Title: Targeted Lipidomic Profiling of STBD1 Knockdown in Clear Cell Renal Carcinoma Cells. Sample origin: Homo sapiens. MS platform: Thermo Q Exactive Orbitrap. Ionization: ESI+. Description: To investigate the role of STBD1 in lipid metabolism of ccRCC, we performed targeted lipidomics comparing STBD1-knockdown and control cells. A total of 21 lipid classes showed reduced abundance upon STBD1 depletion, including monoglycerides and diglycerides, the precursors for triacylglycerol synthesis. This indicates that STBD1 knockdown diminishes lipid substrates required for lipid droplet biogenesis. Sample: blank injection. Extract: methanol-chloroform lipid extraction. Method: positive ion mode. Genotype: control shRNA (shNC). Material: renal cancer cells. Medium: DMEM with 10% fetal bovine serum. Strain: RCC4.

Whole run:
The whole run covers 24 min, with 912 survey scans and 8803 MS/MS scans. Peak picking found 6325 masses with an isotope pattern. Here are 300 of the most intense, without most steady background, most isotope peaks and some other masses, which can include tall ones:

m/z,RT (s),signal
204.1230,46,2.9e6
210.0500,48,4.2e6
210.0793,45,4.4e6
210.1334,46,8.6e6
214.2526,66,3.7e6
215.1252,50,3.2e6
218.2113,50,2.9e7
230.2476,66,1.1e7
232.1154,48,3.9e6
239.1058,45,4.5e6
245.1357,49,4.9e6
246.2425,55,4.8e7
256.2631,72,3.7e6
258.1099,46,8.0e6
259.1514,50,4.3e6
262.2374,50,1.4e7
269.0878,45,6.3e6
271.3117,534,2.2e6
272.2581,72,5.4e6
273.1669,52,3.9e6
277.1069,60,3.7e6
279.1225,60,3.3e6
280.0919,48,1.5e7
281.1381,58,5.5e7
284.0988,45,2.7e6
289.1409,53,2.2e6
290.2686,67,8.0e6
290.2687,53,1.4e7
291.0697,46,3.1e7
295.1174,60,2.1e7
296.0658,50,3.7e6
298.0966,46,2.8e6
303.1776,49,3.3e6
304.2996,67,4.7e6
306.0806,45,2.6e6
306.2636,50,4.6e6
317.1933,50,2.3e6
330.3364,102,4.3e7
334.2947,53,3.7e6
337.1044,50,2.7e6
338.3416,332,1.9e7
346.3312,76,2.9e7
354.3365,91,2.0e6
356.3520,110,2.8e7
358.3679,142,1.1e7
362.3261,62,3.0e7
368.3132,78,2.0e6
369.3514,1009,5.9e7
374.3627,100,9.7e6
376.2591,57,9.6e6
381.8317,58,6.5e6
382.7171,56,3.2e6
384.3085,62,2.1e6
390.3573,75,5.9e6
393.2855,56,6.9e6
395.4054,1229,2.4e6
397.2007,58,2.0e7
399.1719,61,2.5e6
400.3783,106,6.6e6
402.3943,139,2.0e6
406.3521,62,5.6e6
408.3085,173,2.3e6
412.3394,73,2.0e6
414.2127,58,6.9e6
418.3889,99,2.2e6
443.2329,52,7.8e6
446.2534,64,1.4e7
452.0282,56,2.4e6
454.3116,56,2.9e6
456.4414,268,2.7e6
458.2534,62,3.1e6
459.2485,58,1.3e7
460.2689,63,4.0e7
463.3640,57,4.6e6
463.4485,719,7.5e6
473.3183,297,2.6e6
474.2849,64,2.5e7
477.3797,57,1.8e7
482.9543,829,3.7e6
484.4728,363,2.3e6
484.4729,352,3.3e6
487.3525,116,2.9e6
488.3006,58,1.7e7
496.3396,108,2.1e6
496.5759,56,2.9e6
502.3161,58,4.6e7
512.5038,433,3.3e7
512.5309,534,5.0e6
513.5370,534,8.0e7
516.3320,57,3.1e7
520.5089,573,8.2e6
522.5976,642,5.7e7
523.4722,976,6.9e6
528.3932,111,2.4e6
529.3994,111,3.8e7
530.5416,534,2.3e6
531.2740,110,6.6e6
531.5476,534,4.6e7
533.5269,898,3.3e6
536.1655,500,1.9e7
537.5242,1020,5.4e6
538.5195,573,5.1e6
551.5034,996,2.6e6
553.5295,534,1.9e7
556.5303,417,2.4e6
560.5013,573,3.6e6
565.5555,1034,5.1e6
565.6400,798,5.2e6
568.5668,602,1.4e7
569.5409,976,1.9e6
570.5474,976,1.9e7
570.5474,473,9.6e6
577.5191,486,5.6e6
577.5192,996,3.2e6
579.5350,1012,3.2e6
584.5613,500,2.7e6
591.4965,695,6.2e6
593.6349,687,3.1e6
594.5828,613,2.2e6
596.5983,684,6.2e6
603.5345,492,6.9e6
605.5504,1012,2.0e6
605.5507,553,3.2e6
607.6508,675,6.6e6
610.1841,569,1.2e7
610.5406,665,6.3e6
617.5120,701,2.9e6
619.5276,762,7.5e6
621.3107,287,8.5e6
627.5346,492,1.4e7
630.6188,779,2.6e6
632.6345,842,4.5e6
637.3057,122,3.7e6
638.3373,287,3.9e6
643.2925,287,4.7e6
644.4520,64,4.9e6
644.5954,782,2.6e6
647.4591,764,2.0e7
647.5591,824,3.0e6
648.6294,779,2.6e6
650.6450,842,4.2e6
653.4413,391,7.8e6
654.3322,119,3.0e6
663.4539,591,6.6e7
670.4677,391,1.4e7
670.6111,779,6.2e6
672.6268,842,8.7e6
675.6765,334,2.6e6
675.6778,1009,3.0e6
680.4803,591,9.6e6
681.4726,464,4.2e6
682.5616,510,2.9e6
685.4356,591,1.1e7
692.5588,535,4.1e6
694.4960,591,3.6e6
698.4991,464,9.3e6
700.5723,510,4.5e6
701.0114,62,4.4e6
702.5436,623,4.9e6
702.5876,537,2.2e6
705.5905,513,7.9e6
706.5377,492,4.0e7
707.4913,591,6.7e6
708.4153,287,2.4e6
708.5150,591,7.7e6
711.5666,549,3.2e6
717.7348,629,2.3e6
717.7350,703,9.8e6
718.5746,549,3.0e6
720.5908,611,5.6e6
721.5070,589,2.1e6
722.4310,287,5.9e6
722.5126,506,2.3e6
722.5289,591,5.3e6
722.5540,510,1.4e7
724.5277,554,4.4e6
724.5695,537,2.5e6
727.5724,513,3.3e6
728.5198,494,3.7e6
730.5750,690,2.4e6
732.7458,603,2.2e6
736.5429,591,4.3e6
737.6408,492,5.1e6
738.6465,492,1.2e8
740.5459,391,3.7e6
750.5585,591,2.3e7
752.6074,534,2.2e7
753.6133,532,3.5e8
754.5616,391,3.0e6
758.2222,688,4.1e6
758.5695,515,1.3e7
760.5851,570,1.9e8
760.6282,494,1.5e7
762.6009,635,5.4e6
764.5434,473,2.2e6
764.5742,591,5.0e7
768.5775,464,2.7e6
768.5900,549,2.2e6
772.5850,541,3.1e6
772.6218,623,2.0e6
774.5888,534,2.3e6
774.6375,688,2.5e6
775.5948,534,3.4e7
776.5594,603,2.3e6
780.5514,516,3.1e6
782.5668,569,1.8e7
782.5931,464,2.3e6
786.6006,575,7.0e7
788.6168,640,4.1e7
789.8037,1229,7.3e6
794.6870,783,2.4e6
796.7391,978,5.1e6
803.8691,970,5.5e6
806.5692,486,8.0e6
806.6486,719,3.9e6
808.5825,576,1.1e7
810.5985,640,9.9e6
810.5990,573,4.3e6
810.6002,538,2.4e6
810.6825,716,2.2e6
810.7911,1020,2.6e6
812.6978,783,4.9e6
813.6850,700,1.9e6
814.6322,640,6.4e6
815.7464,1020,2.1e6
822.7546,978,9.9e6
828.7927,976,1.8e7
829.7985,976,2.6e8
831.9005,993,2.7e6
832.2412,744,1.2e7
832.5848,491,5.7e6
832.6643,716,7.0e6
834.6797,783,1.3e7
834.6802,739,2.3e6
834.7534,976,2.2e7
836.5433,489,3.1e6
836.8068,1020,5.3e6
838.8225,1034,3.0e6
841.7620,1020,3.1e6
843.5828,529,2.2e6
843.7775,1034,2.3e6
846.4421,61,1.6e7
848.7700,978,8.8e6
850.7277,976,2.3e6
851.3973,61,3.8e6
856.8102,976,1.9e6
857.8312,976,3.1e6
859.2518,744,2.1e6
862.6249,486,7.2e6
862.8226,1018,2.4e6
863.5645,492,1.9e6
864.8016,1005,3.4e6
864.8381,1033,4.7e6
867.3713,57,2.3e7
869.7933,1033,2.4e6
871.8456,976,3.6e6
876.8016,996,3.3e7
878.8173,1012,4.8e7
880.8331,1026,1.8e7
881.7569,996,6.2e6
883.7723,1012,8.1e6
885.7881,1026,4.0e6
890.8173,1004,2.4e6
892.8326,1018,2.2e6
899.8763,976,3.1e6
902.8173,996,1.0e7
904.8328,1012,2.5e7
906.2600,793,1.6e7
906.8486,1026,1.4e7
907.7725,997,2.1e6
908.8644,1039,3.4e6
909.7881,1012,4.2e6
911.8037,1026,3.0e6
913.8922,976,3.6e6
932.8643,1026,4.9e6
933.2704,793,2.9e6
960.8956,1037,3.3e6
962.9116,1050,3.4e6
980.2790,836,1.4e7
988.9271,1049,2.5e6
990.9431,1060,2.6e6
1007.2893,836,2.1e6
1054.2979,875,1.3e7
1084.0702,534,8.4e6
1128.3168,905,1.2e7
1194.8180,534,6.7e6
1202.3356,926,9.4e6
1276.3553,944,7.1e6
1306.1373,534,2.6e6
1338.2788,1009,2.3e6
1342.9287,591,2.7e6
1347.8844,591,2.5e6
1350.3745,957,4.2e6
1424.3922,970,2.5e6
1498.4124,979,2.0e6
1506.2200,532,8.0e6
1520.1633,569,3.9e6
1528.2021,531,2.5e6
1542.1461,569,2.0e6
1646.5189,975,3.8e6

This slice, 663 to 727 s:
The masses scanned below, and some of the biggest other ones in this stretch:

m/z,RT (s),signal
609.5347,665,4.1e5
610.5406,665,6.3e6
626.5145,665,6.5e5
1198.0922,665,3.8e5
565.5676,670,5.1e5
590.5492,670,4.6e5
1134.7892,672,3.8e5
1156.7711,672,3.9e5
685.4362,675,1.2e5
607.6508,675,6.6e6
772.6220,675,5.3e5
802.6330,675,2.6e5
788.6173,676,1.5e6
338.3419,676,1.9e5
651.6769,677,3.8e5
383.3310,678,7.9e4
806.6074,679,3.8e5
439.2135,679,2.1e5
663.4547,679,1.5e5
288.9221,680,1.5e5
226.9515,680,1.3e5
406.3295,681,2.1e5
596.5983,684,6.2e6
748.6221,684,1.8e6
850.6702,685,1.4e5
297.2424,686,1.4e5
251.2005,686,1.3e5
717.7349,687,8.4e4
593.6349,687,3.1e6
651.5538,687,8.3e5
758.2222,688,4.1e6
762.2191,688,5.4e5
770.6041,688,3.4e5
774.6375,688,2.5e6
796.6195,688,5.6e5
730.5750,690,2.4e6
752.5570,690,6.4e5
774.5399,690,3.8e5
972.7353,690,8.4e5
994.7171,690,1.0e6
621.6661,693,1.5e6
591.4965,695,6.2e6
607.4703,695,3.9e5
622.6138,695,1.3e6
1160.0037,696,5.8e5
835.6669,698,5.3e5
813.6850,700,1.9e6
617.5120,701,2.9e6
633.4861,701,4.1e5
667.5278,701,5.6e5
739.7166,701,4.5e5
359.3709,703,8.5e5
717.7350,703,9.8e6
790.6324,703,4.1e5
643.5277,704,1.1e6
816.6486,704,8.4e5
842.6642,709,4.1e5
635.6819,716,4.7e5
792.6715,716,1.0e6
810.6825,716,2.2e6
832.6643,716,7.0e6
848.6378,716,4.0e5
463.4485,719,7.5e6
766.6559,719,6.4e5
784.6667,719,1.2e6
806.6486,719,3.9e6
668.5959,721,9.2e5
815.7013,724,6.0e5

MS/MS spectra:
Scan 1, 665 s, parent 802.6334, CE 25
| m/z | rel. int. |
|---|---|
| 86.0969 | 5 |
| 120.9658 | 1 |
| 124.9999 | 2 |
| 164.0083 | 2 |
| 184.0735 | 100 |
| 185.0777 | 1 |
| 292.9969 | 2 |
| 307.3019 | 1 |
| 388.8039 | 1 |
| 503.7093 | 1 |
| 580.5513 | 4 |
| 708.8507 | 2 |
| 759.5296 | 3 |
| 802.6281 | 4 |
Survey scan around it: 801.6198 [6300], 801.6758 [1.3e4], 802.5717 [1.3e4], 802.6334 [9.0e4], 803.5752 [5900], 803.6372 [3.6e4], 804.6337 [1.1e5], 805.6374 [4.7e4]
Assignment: Level 3: PC 37:1 | C45H88NO8P | [M+H]+.
Annotated peaks: 86.0969 = C5H12N+ | 184.0735 = C5H15NO4P+ | 802.6281 = C45H89NO8P+ (precursor)

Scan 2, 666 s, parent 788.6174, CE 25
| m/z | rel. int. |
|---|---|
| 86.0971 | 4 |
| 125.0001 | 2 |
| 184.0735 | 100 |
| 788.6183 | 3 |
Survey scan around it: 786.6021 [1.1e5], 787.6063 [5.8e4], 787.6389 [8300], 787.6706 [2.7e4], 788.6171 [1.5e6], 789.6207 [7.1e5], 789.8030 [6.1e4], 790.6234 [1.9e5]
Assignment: C44H87NO8P+; most likely C44H86NO8P as [M+H]+. No structure assigned. (p = 0.99).
Annotated peaks: 184.0735 = C5H15NO4P+ | 788.6183 = C44H87NO8P+ (precursor)

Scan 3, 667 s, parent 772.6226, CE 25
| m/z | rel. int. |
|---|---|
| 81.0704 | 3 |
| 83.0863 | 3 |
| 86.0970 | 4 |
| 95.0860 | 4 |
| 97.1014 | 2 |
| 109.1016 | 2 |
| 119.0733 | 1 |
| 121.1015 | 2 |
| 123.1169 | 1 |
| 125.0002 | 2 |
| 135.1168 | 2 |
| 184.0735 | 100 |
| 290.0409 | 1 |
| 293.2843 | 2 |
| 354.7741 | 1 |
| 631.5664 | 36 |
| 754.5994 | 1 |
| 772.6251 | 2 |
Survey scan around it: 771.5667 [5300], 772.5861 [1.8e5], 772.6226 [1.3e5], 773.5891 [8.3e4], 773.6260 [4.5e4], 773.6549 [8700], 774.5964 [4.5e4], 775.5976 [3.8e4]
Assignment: Lipid PC O-36:2 (C44H86NO7P, [M+H]+); chains and positions are not fixed. (p = 0.94).
Annotated peaks: 86.0970 = C5H12N+ | 95.0860 = C7H11+ | 184.0735 = C5H15NO4P+ | 772.6251 = C44H87NO7P+ (precursor)

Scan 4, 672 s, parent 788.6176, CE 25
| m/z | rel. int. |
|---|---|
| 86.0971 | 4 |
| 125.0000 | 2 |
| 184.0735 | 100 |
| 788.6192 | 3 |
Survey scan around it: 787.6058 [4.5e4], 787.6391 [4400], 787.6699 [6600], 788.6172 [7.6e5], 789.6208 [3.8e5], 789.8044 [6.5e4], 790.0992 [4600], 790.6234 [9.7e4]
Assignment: C44H87NO8P+; most likely C44H86NO8P as [M+H]+. No structure assigned. (p = 0.99).
Annotated peaks: 86.0971 = C5H12N+ | 184.0735 = C5H15NO4P+ | 788.6192 = C44H87NO8P+ (precursor)

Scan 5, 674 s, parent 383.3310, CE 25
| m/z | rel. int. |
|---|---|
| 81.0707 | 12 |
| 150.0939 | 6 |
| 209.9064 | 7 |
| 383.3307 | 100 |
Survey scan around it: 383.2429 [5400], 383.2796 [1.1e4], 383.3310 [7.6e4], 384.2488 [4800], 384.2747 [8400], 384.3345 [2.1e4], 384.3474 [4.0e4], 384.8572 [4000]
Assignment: Tentative composition C27H43O+.

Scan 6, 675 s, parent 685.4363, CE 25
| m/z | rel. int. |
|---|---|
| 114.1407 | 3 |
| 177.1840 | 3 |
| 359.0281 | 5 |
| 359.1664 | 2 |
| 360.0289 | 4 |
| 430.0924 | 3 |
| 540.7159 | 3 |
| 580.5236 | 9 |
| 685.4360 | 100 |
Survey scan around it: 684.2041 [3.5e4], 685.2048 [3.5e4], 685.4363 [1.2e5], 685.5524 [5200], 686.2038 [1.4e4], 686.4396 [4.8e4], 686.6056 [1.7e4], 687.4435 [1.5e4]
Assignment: The ion is C42H63NaO4P+. This ion alone may not settle the call.

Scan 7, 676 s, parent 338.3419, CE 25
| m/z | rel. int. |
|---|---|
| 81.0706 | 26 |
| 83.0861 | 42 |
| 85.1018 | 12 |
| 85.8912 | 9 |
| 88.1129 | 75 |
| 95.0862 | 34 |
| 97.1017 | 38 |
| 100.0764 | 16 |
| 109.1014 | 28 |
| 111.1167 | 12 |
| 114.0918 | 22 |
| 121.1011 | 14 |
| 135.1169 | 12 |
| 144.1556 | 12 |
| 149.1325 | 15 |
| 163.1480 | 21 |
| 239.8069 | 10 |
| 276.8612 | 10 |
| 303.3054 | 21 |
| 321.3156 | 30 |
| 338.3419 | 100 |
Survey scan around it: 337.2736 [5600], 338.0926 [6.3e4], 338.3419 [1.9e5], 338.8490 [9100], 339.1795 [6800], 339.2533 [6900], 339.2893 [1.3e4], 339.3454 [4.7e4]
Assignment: C22H44NO+; most likely C22H43NO as [M+H]+. No structure assigned. (p = 0.88).
Annotated peaks: 81.0706 = C6H9+ | 83.0861 = C6H11+ | 85.1018 = C6H13+ | 88.1129 = C5H14N+ | 95.0862 = C7H11+ | 97.1017 = C7H13+ | 100.0764 = C5H10NO+ | 109.1014 = C8H13+ | 111.1167 = C8H15+ | 114.0918 = C6H12NO+ | 121.1011 = C9H13+ | 135.1169 = C10H15+ | 149.1325 = C11H17+ | 163.1480 = C12H19+ | 303.3054 = C22H39+ | 338.3419 = C22H44NO+ (precursor)

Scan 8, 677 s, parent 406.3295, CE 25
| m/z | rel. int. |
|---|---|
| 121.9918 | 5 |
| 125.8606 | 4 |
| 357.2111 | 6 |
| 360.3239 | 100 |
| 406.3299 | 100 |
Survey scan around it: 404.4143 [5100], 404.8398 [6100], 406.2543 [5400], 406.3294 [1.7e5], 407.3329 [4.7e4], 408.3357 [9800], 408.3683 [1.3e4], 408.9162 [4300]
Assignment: Tentative composition C23H45NNaO3+.

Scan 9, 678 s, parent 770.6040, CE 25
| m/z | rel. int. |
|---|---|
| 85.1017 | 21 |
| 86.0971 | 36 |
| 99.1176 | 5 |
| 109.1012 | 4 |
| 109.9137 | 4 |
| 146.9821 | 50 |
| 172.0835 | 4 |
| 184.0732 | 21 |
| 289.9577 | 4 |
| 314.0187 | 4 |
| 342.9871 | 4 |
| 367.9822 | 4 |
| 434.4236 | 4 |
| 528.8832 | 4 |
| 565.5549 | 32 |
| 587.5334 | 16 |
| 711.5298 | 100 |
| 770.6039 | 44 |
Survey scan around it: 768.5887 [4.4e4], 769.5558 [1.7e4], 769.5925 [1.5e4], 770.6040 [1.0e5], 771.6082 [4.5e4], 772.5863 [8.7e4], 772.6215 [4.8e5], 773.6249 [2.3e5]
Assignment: The ion is C42H86NNaO7P+. This ion alone may not settle the call. (p = 0.98).
Annotated peaks: 85.1017 = C6H13+ | 86.0971 = C5H12N+ | 99.1176 = C7H15+ | 146.9821 = C2H5NaO4P+ | 770.6039 = C42H86NNaO7P+ (precursor)

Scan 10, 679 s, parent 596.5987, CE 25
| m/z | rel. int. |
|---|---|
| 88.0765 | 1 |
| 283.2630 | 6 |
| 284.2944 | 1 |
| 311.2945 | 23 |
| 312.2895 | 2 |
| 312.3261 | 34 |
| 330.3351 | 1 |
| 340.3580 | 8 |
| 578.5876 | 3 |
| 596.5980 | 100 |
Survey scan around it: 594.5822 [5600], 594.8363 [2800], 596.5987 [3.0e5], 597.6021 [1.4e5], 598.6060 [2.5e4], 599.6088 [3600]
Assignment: The ion is C38H78NO3+.

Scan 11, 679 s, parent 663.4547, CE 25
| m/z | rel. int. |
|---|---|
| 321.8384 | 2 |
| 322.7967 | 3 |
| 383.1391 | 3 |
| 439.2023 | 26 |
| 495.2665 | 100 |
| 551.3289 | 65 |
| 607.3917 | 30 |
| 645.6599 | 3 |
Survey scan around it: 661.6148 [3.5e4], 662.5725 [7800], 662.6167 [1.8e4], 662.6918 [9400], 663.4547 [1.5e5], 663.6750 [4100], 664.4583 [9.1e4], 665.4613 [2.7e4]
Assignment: Likely Tris(2,4-di-tert-butylphenyl)phosphate, CC(C)(C)c1ccc(OP(=O)(Oc2ccc(C(C)(C)C)cc2C(C)(C)C)Oc2ccc(C(C)(C)C)cc2C(C)(C)C)c(C(C)(C)C)c1 (C42H63O4P, [M+H]+).

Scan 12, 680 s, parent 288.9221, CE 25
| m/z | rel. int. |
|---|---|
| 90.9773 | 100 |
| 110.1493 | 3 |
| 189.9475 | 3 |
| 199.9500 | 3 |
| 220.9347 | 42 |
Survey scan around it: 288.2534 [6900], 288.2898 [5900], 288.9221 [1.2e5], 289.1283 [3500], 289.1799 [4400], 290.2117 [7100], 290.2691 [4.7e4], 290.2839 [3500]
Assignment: Likely inorganic or metal-containing ion. (p = 0.65)

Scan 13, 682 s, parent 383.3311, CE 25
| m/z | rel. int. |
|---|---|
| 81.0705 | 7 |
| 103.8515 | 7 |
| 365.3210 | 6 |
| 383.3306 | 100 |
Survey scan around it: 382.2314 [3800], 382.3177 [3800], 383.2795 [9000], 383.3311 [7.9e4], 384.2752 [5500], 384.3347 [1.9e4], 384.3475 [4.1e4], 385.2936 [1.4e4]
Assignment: Tentative composition C27H43O+. (p = 0.81).
Annotated peaks: 81.0705 = C6H9+ | 365.3210 = C27H41+ | 383.3306 = C27H43O+ (precursor)

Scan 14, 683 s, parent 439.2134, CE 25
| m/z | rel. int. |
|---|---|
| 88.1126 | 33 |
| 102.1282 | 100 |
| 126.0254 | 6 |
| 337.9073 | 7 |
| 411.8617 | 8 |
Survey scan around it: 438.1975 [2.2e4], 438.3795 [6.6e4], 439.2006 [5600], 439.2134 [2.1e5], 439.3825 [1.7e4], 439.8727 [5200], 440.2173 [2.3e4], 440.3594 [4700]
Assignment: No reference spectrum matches. No formula scored well. Fragments with one fitting formula: 102.1282 C6H16N+, 88.1126 C5H14N+.

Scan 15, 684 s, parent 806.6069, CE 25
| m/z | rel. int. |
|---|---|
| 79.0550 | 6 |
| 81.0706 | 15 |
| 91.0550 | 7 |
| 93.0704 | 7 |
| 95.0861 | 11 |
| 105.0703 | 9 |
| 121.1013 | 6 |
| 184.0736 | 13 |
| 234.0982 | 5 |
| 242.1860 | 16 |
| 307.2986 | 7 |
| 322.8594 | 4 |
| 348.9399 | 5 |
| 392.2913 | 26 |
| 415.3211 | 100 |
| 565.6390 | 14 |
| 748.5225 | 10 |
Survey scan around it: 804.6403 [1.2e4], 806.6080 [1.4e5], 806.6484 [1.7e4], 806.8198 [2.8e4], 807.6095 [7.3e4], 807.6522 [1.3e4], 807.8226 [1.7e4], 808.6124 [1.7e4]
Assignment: The ion is C47H85NO7P+.

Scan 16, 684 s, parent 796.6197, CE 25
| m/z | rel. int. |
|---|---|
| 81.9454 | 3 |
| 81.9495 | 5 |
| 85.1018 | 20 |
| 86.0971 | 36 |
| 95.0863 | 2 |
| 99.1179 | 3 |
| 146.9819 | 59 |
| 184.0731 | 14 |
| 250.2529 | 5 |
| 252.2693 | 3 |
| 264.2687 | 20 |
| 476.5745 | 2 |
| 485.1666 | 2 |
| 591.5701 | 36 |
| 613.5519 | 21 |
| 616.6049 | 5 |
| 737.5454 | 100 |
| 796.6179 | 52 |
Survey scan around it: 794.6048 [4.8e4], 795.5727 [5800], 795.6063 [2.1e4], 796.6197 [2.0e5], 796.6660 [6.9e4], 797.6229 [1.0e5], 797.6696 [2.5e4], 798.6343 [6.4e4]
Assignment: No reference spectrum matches. No formula scored well. Fragments with one fitting formula: 86.0971 C5H12N+, 85.1018 C6H13+.

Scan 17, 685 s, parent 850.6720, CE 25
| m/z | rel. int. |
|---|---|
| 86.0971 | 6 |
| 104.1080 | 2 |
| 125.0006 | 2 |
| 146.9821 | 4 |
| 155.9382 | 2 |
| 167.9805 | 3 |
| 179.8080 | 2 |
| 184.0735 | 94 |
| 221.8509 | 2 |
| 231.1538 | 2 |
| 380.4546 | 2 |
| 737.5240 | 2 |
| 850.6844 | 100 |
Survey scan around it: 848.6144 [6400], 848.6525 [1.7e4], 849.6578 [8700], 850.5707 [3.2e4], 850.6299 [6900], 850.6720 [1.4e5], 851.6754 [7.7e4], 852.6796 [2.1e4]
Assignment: Probably PC O-42:5, C50H92NO7P, as [M+H]+. (p = 0.88).
Annotated peaks: 86.0971 = C5H12N+ | 184.0735 = C5H15NO4P+

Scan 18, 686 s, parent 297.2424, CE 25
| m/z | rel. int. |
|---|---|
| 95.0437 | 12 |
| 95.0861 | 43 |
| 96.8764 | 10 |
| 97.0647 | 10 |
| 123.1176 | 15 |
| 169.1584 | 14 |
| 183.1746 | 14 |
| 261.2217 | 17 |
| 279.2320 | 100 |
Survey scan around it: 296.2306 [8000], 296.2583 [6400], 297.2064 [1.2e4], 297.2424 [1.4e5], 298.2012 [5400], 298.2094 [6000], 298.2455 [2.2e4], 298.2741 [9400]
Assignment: The ion is C18H33O3+.

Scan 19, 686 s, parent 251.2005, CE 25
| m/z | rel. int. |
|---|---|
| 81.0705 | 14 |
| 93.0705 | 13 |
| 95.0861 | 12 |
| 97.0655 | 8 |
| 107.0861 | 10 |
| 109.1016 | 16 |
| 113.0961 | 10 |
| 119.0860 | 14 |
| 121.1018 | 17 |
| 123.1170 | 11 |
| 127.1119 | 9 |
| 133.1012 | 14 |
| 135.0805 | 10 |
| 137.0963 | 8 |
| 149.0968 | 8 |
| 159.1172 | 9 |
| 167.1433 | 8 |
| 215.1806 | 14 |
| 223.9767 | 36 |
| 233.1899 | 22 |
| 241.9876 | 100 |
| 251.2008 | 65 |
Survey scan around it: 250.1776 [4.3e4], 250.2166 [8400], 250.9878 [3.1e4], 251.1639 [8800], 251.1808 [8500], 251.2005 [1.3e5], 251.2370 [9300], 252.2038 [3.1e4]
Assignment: The ion is C16H27O2+.

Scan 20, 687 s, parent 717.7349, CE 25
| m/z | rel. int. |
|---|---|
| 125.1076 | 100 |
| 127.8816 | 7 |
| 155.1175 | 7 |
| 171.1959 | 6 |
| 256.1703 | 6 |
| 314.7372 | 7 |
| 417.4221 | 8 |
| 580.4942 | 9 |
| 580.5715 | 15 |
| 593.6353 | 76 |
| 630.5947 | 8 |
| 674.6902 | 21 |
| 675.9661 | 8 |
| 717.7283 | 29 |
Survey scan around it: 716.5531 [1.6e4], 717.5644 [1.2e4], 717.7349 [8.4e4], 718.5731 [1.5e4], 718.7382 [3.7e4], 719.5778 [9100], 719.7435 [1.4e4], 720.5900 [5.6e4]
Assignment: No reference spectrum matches. Tentative formulas, best first: C46H93N4O+, score 0.21. Fragments with one fitting formula: 125.1076 C7H13N2+.

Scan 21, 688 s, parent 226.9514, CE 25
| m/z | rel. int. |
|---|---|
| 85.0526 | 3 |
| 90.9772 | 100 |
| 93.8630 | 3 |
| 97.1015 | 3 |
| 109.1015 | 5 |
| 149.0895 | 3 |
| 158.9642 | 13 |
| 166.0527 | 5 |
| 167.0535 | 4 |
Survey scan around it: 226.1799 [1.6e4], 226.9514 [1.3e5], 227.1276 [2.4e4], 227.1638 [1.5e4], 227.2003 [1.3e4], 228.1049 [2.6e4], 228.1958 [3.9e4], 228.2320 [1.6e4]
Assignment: Likely salt cluster ion. (p = 0.97)

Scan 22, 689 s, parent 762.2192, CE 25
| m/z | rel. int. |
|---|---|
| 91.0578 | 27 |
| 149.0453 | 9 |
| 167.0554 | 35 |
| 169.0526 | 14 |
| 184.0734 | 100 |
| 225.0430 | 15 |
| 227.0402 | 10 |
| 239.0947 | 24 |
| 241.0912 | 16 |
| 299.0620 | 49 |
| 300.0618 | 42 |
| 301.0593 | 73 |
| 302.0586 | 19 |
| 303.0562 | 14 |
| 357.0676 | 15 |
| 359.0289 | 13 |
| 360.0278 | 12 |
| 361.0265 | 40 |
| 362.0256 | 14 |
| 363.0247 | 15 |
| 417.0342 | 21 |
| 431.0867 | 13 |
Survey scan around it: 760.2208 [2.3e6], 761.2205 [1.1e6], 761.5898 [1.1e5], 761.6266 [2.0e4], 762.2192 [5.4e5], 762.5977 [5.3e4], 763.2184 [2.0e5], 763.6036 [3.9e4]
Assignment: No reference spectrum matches. No formula scored well. Fragments with one fitting formula: 149.0453 C5H9O5+.

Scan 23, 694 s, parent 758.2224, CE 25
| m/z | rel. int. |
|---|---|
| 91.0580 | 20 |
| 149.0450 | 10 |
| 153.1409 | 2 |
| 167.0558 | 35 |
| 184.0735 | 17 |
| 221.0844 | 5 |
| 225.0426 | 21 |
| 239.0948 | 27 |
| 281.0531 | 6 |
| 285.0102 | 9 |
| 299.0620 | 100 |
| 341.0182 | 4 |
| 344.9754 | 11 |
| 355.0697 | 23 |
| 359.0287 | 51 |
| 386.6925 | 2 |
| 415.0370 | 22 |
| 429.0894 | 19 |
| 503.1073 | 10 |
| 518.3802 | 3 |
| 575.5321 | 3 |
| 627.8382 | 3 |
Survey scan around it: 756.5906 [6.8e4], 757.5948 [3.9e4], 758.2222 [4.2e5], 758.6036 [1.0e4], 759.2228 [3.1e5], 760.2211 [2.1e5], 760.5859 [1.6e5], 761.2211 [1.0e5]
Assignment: Likely siloxane background ion. (p = 0.95)

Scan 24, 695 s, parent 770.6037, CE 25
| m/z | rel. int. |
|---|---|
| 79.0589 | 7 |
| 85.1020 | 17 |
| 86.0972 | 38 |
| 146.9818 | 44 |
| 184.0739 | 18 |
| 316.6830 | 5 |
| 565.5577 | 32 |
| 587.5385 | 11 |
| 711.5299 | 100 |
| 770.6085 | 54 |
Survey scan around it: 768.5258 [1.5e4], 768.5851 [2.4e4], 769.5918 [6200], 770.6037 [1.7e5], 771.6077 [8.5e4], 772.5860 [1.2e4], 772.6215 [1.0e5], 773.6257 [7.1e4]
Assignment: The ion is C42H86NNaO7P+. This ion alone may not settle the call. (p = 0.98).
Annotated peaks: 85.1020 = C6H13+ | 86.0972 = C5H12N+ | 146.9818 = C2H5NaO4P+ | 565.5577 = C37H73O3+ | 587.5385 = C37H72NaO3+ | 770.6085 = C42H86NNaO7P+ (precursor)

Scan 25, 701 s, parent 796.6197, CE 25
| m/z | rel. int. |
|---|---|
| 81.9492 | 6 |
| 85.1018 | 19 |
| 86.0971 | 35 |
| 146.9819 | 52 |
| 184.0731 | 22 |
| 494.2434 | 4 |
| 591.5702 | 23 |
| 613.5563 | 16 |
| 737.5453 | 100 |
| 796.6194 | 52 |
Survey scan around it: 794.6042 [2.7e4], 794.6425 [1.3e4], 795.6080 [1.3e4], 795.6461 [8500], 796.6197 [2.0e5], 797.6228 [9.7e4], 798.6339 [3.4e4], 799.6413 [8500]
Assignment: Tentative composition C44H88NNaO7P+. (p = 0.76).
Annotated peaks: 85.1018 = C6H13+ | 86.0971 = C5H12N+ | 146.9819 = C2H5NaO4P+ | 591.5702 = C37H76NaO3+ | 613.5563 = C39H74NaO3+ | 796.6194 = C44H88NNaO7P+ (precursor)

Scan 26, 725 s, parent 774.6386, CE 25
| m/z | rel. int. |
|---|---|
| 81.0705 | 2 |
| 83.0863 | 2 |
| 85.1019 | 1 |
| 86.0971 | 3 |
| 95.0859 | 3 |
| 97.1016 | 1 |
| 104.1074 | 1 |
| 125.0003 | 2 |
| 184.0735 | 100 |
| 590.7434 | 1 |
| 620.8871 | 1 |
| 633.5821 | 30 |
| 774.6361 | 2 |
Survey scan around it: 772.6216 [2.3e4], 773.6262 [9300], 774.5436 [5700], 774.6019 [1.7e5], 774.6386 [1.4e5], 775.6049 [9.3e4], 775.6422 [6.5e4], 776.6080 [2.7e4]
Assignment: C44H89NO7P+; most likely C44H88NO7P as [M+H]+. No structure assigned. (p = 1.00).
Annotated peaks: 184.0735 = C5H15NO4P+ | 774.6361 = C44H89NO7P+ (precursor)

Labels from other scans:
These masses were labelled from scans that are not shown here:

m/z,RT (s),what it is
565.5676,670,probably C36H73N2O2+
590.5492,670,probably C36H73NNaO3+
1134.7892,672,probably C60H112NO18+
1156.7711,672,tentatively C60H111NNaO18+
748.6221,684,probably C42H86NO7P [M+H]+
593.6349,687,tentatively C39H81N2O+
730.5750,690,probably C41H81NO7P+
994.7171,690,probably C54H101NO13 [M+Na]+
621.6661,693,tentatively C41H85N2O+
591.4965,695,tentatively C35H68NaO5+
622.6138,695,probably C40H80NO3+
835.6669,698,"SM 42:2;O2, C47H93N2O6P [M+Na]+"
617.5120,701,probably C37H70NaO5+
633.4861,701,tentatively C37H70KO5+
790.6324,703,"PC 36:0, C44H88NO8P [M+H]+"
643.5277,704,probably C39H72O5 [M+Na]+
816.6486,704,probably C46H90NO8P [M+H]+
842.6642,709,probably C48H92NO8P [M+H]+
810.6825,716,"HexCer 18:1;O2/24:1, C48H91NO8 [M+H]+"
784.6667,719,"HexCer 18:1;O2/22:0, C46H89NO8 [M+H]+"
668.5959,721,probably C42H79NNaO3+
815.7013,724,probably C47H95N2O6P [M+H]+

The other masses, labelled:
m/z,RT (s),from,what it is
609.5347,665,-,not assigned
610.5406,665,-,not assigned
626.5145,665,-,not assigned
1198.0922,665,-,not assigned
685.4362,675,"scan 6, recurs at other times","probably C42H63NaO4P+ (perhaps background, or a peak's tail)"
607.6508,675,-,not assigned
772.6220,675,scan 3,"PC O-36:2, C44H86NO7P [M+H]+"
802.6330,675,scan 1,"PC 37:1, C45H88NO8P [M+H]+"
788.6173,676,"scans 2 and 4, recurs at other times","probably C44H86NO8P [M+H]+ (perhaps background, or a peak's tail)"
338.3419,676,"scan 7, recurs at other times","probably C22H43NO [M+H]+ (perhaps background, or a peak's tail)"
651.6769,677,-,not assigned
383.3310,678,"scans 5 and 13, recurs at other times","tentatively C27H43O+ (perhaps background, or a peak's tail)"
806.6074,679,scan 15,probably C47H85NO7P+
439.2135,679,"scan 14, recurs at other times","not assigned (perhaps background, or a peak's tail)"
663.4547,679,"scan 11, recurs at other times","likely Tris(2,4-di-tert-butylphenyl)phosphate, C42H63O4P [M+H]+, usually a lab contaminant (perhaps background, or a peak's tail)"
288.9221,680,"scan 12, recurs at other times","probably an inorganic or metal-containing ion (perhaps background, or a peak's tail)"
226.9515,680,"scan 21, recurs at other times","probably a salt cluster ion (perhaps background, or a peak's tail)"
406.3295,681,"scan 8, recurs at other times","tentatively C23H45NNaO3+ (perhaps background, or a peak's tail)"
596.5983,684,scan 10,probably C38H78NO3+
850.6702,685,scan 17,"likely PC O-42:5, C50H92NO7P [M+H]+"
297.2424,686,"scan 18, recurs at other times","probably C18H33O3+ (perhaps background, or a peak's tail)"
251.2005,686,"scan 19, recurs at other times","probably C16H27O2+ (perhaps background, or a peak's tail)"
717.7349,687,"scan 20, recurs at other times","not assigned (perhaps background, or a peak's tail)"
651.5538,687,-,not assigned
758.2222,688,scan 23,probably a siloxane background ion
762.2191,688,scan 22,not assigned
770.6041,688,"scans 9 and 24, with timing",probably [M+Na]+ of the molecule that gives 748.6221 (C42H86NO7P)
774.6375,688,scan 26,probably C44H88NO7P [M+H]+
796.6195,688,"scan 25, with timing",probably [M+Na]+ of the molecule that gives 774.6375 (C44H88NO7P)
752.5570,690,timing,probably [M+Na]+ of the molecule that gives 730.5750 (C41H80NO7P)
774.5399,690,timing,probably [M+2Na-H]+ of the molecule that gives 730.5750 (C41H80NO7P)
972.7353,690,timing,probably [M+H]+ of the molecule that gives 994.7171 (C54H101NO13)
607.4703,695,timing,probably [M+K]+ of the molecule that gives 591.4965 (tentatively C35H68O5)
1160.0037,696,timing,probably [2M+Na]+ of the molecule that gives 591.4965 (tentatively C35H68O5)
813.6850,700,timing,probably [M+H]+ of the molecule that gives 835.6669 (SM 42:2;O2)
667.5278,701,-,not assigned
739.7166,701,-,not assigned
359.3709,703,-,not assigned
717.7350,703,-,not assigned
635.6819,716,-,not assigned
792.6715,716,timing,probably [M+H-H2O]+ of the molecule that gives 810.6825 (HexCer 18:1;O2/24:1)
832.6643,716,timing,probably [M+Na]+ of the molecule that gives 810.6825 (HexCer 18:1;O2/24:1)
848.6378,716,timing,probably [M+K]+ of the molecule that gives 810.6825 (HexCer 18:1;O2/24:1)
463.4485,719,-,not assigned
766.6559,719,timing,probably [M+H-H2O]+ of the molecule that gives 784.6667 (HexCer 18:1;O2/22:0)
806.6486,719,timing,probably [M+Na]+ of the molecule that gives 784.6667 (HexCer 18:1;O2/22:0)

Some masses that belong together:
- At 684 s, 2 masses probably come from one molecule, C42H86NO7P: 748.6221 [M+H]+ and 770.6041 [M+Na]+.
- At 688 s, 2 masses probably come from one molecule, C44H88NO7P: 774.6375 [M+H]+ and 796.6195 [M+Na]+.
- At 690 s, 2 masses probably come from one molecule, C54H101NO13: 994.7171 [M+Na]+ and 972.7353 [M+H]+.
- At 690 s, 3 masses probably come from one molecule, C41H80NO7P: 730.5750 [M+H]+, 752.5570 [M+Na]+ and 774.5399 [M+2Na-H]+.
- At 695 s, 3 masses probably come from one molecule, C35H68O5: 591.4965 [M+Na]+, 607.4703 [M+K]+ and 1160.0037 [2M+Na]+.
- At 698 s, 2 masses probably come from one molecule, SM 42:2;O2 (C47H93N2O6P): 835.6669 [M+Na]+ and 813.6850 [M+H]+.
- At 716 s, 4 masses probably come from one molecule, HexCer 18:1;O2/24:1 (C48H91NO8): 810.6825 [M+H]+, 832.6643 [M+Na]+, 848.6378 [M+K]+ and 792.6715 [M+H-H2O]+.
- At 719 s, 3 masses probably come from one molecule, HexCer 18:1;O2/22:0 (C46H89NO8): 784.6667 [M+H]+, 806.6486 [M+Na]+ and 766.6559 [M+H-H2O]+.